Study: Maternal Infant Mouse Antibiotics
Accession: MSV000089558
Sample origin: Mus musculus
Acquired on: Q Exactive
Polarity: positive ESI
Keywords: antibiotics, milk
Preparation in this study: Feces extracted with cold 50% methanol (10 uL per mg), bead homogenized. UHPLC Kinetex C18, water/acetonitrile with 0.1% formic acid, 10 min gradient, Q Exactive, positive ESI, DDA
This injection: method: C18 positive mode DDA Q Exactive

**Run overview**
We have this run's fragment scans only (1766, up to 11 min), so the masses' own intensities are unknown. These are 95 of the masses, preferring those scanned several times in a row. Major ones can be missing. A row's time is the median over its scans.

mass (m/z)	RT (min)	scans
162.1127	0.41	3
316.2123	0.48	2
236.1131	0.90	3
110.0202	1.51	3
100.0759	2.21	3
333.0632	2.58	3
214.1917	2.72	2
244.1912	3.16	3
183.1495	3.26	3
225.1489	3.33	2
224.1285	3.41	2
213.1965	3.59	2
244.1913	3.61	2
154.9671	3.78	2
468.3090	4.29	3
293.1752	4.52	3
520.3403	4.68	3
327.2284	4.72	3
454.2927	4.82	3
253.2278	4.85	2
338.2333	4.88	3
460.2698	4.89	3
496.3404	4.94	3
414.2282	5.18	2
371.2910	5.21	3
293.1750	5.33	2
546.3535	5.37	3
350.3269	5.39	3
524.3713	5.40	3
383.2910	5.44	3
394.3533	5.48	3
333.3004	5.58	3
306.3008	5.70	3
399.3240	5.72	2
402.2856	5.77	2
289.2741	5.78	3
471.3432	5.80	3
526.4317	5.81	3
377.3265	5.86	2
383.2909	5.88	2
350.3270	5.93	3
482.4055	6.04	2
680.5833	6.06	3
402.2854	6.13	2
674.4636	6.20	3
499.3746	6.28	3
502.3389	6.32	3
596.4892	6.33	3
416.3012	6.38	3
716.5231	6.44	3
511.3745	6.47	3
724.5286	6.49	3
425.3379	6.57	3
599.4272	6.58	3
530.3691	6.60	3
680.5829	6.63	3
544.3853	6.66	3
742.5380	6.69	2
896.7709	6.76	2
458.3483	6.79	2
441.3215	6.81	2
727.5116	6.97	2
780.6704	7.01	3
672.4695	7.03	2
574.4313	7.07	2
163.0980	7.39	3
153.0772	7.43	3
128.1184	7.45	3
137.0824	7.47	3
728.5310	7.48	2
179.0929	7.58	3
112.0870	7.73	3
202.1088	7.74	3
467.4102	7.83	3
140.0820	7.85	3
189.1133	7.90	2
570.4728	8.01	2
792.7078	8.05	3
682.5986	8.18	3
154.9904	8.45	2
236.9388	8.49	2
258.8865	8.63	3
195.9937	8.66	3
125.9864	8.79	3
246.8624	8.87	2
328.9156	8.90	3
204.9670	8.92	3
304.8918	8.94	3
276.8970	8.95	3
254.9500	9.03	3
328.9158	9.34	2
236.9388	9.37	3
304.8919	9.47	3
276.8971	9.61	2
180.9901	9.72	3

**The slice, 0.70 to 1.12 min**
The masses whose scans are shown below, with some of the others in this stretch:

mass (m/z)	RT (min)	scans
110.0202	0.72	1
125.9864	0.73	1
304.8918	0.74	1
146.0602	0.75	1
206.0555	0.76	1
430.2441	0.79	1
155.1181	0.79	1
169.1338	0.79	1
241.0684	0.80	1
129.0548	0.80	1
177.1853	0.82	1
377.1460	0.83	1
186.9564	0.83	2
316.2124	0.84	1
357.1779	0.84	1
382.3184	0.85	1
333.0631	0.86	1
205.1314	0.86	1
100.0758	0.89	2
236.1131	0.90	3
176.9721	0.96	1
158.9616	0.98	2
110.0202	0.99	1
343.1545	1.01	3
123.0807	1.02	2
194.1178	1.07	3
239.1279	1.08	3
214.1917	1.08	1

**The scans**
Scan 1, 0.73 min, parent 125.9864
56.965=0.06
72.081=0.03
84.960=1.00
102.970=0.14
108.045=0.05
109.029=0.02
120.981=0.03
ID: Likely calcium adduct ion: CaC3H4NO2+. Estimated probability 0.65.

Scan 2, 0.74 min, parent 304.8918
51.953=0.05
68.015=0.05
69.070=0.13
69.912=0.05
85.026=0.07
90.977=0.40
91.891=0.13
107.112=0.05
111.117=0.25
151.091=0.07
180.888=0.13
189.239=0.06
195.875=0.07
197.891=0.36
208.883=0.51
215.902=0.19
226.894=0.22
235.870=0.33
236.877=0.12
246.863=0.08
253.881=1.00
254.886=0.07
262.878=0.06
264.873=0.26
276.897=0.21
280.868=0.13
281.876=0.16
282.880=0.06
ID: Reads as inorganic or metal-containing ion. Estimated probability 0.80.

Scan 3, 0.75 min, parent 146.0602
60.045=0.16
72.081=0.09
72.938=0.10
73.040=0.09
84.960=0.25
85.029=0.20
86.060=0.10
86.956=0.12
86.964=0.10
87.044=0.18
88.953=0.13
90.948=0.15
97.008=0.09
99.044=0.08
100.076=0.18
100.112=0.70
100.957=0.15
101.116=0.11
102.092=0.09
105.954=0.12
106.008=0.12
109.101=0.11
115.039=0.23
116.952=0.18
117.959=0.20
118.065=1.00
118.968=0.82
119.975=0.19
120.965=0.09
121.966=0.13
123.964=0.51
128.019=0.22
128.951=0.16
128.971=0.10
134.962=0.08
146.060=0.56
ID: Losses from the precursor: CO to 118.065. Ion formula probably C9H8NO+. Some main peaks are unassigned, so the spectrum may be mixed.

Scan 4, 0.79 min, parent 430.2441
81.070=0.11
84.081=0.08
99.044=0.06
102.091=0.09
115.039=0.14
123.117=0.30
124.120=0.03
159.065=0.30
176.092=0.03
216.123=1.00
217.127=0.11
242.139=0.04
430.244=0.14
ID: Tentatively COC(=O)CCC(=O)OCCN1C(C)(C)CC(OC(=O)CCC(=O)OC)CC1(C)C or a related isomer (C21H35NO8, [M+H]+). Estimated probability 0.53.
Structure candidates for C21H35NO8 [M+H]+, most likely first:
- COC(=O)CCC(=O)OCCN1C(C)(C)CC(OC(=O)CCC(=O)OC)CC1(C)C (0.46)
- something else (0.54)

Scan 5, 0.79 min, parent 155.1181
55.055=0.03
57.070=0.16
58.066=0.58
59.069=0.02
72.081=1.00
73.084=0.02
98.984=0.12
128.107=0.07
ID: Fragment formulas: 128.107 C7H14NO+, 72.081 C4H10N+, 58.066 C3H8N+, 57.070 C4H9+. Likely formula C8H14N2O ([M+H]+, ion C8H15N2O+). Estimated probability 0.90.

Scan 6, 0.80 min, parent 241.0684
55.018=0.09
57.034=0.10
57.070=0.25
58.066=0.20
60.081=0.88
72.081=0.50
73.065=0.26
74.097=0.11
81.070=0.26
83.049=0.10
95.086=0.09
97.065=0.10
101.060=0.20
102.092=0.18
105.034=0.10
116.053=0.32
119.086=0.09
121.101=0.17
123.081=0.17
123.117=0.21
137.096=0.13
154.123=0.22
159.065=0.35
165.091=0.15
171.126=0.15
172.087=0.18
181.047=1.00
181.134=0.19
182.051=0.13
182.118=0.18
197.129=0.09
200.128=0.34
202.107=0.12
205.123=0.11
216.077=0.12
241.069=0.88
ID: Losses from the precursor: C2H4O2 to 181.047. Ion formula probably C9H14NaO6+. Some main peaks are unassigned, so the spectrum may be mixed.

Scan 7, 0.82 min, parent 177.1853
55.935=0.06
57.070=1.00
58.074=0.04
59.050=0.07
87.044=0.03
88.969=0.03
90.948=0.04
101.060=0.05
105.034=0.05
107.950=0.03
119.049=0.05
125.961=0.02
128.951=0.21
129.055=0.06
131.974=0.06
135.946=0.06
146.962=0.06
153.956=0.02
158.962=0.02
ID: Fragments: 59.050 C3H7O+, 57.070 C4H9+. Ion formula probably C10H25O2+. Estimated probability 0.71.

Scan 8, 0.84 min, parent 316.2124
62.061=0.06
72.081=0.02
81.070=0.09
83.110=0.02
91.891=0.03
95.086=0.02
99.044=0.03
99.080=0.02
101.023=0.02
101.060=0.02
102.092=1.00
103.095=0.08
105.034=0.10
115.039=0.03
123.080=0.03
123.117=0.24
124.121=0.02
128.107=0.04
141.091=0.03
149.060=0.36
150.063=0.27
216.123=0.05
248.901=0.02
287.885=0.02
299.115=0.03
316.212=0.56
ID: Fragments: 149.060 C9H9O2+, 102.092 C5H12NO+. Likely formula C16H29NO5 ([M+H]+, ion C16H30NO5+). Estimated probability 0.87. Class: Fatty Acyls.
Structure candidates for C16H29NO5 [M+H]+, most likely first:
- COC(=O)CCC(=O)OCCN1C(C)(C)CC(O)CC1(C)C (0.11)
- COC(=O)CCC(=O)OC1CC(C)(C)N(CCO)C(C)(C)C1 (in silico) (0.06)
- something else (0.83)

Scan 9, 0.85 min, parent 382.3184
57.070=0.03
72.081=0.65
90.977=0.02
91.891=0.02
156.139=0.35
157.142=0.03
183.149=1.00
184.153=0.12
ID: Low-mass fragments fit 156.139 C9H18NO+, 72.081 C4H10N+. No formula scored well. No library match.

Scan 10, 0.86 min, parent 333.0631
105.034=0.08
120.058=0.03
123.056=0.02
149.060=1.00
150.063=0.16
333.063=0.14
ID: Likely Sulfadimethoxine, COc1cc(NS(=O)(=O)c2ccc(N)cc2)nc(OC)n1 (C12H14N4O4S, [M+Na]+). Estimated probability 0.74. Class: Benzene and substituted derivatives. Another ion of the same compound would help confirm this.

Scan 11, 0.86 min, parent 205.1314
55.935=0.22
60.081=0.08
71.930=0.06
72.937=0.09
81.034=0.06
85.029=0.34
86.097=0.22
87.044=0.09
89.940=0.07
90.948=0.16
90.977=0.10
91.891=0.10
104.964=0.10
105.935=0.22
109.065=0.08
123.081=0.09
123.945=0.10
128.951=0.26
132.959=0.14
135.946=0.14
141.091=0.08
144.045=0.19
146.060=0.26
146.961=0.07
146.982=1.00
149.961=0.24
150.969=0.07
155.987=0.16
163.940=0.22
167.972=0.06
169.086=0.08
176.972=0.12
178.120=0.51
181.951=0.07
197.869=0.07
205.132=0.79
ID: Losses from the precursor: HCN to 178.120. Composition C10H18N2NaO+; not identified further. Another ion of the same compound would help confirm this. Some main peaks are unassigned, so the spectrum may be mixed.

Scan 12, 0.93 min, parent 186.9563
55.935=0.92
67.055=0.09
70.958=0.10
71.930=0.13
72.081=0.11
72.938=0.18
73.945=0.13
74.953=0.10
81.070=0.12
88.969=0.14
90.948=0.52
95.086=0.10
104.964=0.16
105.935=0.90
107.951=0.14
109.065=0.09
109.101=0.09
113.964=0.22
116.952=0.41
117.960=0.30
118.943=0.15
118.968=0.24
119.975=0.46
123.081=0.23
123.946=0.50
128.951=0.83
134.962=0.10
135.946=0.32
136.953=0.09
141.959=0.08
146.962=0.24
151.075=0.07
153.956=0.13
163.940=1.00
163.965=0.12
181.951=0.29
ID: Reads as inorganic or metal-containing ion. Estimated probability 0.80.

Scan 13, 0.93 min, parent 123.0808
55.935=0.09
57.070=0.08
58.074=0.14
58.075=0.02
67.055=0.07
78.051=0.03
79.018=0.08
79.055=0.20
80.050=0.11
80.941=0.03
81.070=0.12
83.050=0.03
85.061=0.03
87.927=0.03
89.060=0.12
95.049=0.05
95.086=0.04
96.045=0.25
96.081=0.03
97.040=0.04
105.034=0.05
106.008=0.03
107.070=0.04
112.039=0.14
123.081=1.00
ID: Losses from the precursor: CO to 95.086, C2H4 to 95.049, C2H2O to 81.070. Likely formula C8H10O ([M+H]+, ion C8H11O+).

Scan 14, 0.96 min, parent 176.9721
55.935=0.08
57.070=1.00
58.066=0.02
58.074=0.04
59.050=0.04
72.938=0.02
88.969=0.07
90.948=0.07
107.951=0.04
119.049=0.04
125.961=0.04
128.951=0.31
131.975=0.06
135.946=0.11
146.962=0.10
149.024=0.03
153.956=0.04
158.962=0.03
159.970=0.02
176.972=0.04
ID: Reads as inorganic or metal-containing ion. Estimated probability 0.80.

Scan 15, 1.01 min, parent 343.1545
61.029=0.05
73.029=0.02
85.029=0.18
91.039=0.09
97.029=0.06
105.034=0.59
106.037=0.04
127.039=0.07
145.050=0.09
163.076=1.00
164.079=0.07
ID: [M+H]+ of C20H22O5; probably Di(propylene glycol) dibenzoate, CC(COCC(C)OC(=O)c1ccccc1)OC(=O)c1ccccc1 or a near isomer. Estimated probability 0.77. Class: Benzene and substituted derivatives.
Structure candidates for C20H22O5 [M+H]+, most likely first:
- Di(propylene glycol) dibenzoate, CC(COCC(C)OC(=O)c1ccccc1)OC(=O)c1ccccc1 (0.36)
- 2-(2-benzoyloxypropoxy)propyl benzoate, CC(COC(=O)c1ccccc1)OCC(C)OC(=O)c1ccccc1 (0.18)
- 2-(1-benzoyloxypropan-2-yloxy)propyl benzoate, CC(COC(=O)c1ccccc1)OC(C)COC(=O)c1ccccc1 (0.06)
- 3-(3-benzoyloxypropoxy)propyl benzoate, O=C(OCCCOCCCOC(=O)c1ccccc1)c1ccccc1 (0.05)
- something else (0.35)

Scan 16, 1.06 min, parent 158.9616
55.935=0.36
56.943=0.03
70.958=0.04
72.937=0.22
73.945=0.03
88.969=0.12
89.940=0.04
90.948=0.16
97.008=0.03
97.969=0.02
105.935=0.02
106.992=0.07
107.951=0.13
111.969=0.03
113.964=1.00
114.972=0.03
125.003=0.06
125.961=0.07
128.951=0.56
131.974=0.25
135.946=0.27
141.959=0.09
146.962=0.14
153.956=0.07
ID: Reads as salt cluster ion. Estimated probability 0.80.

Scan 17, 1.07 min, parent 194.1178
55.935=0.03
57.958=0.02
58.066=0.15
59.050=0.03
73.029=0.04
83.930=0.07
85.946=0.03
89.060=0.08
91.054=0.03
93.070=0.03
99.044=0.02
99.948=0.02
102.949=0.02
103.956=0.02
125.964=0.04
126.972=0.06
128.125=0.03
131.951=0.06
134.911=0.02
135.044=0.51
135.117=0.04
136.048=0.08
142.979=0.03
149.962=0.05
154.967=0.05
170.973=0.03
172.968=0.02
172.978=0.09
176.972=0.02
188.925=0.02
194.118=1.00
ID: Losses from the precursor: C3H9N to 135.044. Fragment formulas: 135.044 C8H7O2+, 58.066 C3H8N+. Ion formula probably C11H16NO2+. Estimated probability 0.66.
Structure candidates for C11H16NO2 [M]+, most likely first:
- (3-carboxyphenyl)methyl-trimethylazanium, C[N+](C)(C)Cc1cccc(C(=O)O)c1 (0.36)
- (4-carboxyphenyl)methyl-trimethylazanium, C[N+](C)(C)Cc1ccc(C(=O)O)cc1 (0.05)
- something else (0.59)

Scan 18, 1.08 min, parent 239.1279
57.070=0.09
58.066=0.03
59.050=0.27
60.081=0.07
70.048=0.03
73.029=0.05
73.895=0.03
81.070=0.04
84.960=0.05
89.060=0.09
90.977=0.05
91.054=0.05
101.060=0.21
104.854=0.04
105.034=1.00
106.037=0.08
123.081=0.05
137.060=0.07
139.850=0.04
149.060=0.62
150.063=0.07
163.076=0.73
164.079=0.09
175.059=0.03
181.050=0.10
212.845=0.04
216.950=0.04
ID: Assigned product ions: 163.076 C10H11O2+, 105.034 C7H5O+. Likely formula C13H18O4 ([M+H]+, ion C13H19O4+). Estimated probability 0.71.

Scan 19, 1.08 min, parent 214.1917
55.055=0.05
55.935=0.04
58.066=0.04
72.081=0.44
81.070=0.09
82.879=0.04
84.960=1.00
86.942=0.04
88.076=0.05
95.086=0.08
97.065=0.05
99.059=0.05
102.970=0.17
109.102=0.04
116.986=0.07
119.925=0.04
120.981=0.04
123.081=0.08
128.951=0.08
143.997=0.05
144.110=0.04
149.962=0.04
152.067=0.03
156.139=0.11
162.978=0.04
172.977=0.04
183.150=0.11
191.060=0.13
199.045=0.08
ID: Losses from the precursor: CH5N to 183.150. Low-mass fragments fit 156.139 C9H18NO+, 95.086 C7H11+, 88.076 C4H10NO+, 81.070 C6H9+, 72.081 C4H10N+. No formula scored well. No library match.

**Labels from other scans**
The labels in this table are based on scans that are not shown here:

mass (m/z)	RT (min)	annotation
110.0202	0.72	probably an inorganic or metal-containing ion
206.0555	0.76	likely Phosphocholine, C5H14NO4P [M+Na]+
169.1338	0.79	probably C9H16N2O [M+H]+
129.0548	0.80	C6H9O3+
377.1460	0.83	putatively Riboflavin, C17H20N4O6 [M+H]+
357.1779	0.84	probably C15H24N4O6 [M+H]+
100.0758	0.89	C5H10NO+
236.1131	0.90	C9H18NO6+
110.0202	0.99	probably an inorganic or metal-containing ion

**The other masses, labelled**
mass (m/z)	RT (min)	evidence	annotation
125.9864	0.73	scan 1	probably a calcium adduct ion
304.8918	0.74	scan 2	probably an inorganic or metal-containing ion
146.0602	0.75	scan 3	tentatively C9H8NO+ (the spectrum may be mixed)
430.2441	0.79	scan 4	tentatively COC(=O)CCC(=O)OCCN1C(C)(C)CC(OC(=O)CCC(=O)OC)CC1(C)C or an isomer, C21H35NO8 [M+H]+, usually a lab contaminant
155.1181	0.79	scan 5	probably C8H14N2O [M+H]+
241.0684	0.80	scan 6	tentatively C9H14NaO6+ (the spectrum may be mixed)
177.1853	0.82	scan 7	tentatively C10H25O2+
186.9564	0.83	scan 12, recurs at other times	probably an inorganic or metal-containing ion (perhaps background, or a peak's tail)
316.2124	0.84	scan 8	probably C16H29NO5 [M+H]+
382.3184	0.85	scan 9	unassigned
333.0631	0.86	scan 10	likely Sulfadimethoxine, C12H14N4O4S [M+Na]+, often an added standard
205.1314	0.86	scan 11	probably C10H18N2NaO+ (the spectrum may be mixed)
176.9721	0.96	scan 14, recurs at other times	probably an inorganic or metal-containing ion (perhaps background, or a peak's tail)
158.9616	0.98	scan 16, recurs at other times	probably a salt cluster ion (perhaps background, or a peak's tail)
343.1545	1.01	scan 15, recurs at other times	likely Di(propylene glycol) dibenzoate or an isomer, C20H22O5 [M+H]+, usually a lab contaminant (perhaps background, or a peak's tail)
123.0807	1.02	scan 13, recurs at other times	probably C8H10O [M+H]+ (perhaps background, or a peak's tail)
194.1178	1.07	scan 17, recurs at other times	tentatively C11H16NO2+ (perhaps background, or a peak's tail)
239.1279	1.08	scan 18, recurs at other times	probably C13H18O4 [M+H]+ (perhaps background, or a peak's tail)
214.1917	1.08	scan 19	unassigned